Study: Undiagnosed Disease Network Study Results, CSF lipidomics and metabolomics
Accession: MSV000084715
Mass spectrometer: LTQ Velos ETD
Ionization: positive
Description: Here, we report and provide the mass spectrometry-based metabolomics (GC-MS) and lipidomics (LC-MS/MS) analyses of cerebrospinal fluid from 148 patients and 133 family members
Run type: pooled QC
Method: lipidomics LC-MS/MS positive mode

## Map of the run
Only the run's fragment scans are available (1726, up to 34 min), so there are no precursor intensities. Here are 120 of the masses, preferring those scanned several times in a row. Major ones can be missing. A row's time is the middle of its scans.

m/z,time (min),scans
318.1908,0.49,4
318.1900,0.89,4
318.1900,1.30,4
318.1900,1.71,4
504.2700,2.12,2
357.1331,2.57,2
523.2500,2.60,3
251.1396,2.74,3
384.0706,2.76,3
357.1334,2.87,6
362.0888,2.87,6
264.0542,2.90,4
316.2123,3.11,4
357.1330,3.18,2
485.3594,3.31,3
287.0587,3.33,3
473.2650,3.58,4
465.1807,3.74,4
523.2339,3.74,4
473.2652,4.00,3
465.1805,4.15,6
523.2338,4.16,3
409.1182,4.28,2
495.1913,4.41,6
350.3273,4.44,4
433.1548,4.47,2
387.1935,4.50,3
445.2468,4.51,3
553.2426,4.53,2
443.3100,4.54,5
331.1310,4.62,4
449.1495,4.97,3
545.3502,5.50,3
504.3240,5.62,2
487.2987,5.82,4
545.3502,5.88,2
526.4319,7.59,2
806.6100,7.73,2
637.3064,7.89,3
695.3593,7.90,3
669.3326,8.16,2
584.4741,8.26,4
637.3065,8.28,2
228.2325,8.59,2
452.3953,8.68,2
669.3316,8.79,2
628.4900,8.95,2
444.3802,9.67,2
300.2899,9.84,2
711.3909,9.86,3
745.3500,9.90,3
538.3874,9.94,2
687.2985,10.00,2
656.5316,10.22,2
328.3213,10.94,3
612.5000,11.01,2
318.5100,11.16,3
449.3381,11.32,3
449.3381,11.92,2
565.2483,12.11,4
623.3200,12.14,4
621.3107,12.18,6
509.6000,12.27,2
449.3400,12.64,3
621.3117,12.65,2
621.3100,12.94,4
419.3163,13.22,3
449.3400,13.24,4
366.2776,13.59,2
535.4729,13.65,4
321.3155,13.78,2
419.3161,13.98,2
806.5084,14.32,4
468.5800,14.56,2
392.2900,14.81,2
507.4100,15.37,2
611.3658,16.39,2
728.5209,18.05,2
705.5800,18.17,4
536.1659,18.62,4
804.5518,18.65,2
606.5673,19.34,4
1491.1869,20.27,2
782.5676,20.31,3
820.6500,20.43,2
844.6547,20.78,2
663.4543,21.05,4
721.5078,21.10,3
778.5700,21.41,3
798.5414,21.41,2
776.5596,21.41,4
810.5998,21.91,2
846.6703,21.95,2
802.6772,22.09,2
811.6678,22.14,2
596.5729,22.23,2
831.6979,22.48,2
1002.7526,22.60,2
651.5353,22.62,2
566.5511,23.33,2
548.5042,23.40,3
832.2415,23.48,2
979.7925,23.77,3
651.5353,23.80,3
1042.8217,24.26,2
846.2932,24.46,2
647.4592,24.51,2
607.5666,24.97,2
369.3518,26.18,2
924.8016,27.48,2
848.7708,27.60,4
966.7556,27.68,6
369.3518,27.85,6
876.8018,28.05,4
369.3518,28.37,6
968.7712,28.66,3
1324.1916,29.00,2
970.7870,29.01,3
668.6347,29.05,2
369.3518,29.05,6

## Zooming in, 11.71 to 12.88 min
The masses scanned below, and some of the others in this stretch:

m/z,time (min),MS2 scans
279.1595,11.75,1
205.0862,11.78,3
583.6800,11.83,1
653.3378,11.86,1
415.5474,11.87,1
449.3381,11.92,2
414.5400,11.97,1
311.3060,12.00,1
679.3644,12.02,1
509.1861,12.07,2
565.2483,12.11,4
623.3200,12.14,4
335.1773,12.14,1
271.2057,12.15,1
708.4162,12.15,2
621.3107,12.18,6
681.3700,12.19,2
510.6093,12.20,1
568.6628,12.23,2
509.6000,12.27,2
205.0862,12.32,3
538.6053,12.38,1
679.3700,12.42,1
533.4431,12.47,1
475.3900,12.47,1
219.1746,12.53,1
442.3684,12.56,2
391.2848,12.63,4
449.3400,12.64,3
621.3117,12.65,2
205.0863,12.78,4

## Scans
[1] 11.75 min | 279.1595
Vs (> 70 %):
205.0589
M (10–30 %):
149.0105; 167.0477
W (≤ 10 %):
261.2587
Ion formula C16H23O4+; adduct and structure open. This scan alone may not settle the call. Some main peaks are unassigned, so the spectrum may be mixed.

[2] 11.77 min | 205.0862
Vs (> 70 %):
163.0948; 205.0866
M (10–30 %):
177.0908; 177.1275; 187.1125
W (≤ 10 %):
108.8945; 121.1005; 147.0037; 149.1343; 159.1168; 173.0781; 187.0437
Tentative composition C12H13O3+. This scan alone may not settle the call.

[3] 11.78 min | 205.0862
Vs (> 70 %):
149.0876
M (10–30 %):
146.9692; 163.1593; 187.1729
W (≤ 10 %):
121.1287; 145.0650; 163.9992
Tentative composition C12H13O3+. This scan alone may not settle the call. Some main peaks are unassigned, so the spectrum may be mixed.

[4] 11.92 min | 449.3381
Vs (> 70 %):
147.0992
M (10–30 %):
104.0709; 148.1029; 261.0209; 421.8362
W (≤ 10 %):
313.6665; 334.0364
Tentative composition C26H45N2O4+. This scan alone may not settle the call. Some main peaks are unassigned, so the spectrum may be mixed.

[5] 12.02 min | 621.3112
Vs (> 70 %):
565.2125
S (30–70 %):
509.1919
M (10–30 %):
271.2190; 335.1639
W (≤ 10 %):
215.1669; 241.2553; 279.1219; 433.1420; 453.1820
Ion formula C33H51O7P2+; adduct and structure open. This scan alone may not settle the call. Some main peaks are unassigned, so the spectrum may be mixed.

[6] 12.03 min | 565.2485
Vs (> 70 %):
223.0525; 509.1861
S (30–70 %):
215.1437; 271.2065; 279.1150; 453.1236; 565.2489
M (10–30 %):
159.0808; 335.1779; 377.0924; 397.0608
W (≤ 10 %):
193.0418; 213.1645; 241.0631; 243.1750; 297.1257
Tentative composition C29H43O7P2+. Estimated probability 0.58.
Peak assignments: m/z 565.2489 C29H43O7P2+ (precursor) | m/z 509.1861 C25H35O7P2+ | m/z 453.1236 C21H27O7P2+ | m/z 397.0608 C17H19O7P2+ | m/z 377.0924 C15H23O7P2+ | m/z 335.1779 C19H28O3P+ | m/z 297.1257 C15H22O4P+ | m/z 279.1150 C15H20O3P+ | m/z 271.2065 C19H27O+ | m/z 243.1750 C17H23O+ | m/z 241.0631 C11H14O4P+ | m/z 223.0525 C11H12O3P+ | m/z 215.1437 C15H19O+ | m/z 213.1645 C16H21+ | m/z 159.0808 C11H11O+

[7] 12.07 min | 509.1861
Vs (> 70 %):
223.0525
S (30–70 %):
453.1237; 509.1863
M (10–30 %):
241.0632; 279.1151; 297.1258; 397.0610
Likely metal adduct ion. Estimated probability 0.66.

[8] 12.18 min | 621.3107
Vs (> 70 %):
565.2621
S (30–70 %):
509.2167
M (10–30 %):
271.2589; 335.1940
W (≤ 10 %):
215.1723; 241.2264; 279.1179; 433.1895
Ion formula C33H51O7P2+; adduct and structure open. This scan alone may not settle the call.

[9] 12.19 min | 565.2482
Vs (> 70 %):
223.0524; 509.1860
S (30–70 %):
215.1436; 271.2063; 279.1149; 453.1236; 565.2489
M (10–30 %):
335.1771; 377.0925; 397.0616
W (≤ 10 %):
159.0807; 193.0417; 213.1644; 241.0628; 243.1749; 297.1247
Tentative composition C29H43O7P2+. Estimated probability 0.58.
Peak assignments: m/z 565.2489 C29H43O7P2+ (precursor) | m/z 509.1860 C25H35O7P2+ | m/z 453.1236 C21H27O7P2+ | m/z 397.0616 C17H19O7P2+ | m/z 377.0925 C15H23O7P2+ | m/z 335.1771 C19H28O3P+ | m/z 297.1247 C15H22O4P+ | m/z 279.1149 C15H20O3P+ | m/z 271.2063 C19H27O+ | m/z 243.1749 C17H23O+ | m/z 241.0628 C11H14O4P+ | m/z 223.0524 C11H12O3P+ | m/z 215.1436 C15H19O+ | m/z 213.1644 C16H21+ | m/z 159.0807 C11H11O+

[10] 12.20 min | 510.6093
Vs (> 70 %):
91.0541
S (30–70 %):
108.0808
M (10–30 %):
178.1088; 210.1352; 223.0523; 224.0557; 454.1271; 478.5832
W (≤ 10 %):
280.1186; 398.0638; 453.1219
Neutral losses: CH4O to 478.5832. Low-mass fragments fit 108.0808 C7H10N+, 91.0541 C7H7+.

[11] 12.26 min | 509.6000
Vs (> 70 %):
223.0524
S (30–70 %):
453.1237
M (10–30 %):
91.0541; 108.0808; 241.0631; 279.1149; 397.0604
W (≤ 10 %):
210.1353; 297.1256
Low-mass fragments fit 108.0808 C7H10N+, 91.0541 C7H7+.

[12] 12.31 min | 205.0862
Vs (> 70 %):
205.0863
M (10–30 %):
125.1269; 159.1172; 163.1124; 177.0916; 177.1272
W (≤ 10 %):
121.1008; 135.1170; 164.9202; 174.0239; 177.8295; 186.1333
Tentative composition C12H13O3+. This scan alone may not settle the call.

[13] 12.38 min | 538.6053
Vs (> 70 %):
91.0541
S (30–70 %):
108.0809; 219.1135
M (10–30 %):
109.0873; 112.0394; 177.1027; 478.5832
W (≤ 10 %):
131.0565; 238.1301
Low-mass fragments fit 112.0394 C5H6NO2+, 108.0809 C7H10N+, 91.0541 C7H7+.

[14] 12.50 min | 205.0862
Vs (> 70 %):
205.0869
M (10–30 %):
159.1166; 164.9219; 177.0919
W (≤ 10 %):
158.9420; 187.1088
Tentative composition C12H13O3+.

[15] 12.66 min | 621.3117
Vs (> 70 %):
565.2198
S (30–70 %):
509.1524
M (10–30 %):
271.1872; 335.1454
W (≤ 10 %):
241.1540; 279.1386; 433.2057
Ion formula C33H51O7P2+; adduct and structure open. This scan alone may not settle the call. Some main peaks are unassigned, so the spectrum may be mixed.

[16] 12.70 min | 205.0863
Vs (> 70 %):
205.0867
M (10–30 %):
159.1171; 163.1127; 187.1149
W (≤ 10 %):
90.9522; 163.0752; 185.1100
Tentative composition C12H13O3+. This scan alone may not settle the call.

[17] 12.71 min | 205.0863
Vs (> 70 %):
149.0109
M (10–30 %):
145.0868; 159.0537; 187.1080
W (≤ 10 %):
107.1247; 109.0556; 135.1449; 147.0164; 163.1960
Tentative composition C12H13O3+. This scan alone may not settle the call. Some main peaks are unassigned, so the spectrum may be mixed.

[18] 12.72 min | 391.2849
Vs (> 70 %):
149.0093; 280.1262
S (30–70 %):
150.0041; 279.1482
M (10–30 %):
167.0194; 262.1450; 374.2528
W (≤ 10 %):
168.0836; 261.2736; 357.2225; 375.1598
Tentative composition C24H39O4+. This scan alone may not settle the call. Some main peaks are unassigned, so the spectrum may be mixed.

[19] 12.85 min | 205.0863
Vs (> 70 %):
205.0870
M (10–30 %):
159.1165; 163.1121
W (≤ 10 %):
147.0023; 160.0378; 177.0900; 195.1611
Tentative composition C12H13O3+. This scan alone may not settle the call.

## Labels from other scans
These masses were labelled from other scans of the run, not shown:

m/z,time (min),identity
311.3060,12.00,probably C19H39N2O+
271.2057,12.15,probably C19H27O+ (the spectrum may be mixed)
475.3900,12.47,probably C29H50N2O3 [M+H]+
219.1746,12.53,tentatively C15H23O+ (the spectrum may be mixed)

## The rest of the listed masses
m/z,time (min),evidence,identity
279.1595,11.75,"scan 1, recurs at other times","probably C16H23O4+ (the spectrum may be mixed) (perhaps background, or a peak's tail)"
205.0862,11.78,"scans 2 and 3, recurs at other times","tentatively C12H13O3+ (perhaps background, or a peak's tail)"
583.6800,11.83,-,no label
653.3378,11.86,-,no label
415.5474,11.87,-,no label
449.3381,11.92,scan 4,tentatively C26H45N2O4+ (the spectrum may be mixed)
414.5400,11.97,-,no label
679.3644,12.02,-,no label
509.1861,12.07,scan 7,probably a metal adduct ion
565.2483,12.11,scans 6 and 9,tentatively C29H43O7P2+
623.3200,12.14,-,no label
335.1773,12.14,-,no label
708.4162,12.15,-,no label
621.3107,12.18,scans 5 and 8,probably C33H51O7P2+ (the spectrum may be mixed)
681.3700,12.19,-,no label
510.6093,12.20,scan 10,no label
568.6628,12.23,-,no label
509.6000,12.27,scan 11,no label
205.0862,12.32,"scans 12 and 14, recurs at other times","tentatively C12H13O3+ (perhaps background, or a peak's tail)"
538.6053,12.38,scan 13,no label
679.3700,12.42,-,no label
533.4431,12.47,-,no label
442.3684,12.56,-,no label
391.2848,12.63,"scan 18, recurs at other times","tentatively C24H39O4+ (the spectrum may be mixed) (perhaps background, or a peak's tail)"
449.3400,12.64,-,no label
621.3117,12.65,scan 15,probably C33H51O7P2+ (the spectrum may be mixed)
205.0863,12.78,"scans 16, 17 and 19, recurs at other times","tentatively C12H13O3+ (perhaps background, or a peak's tail)"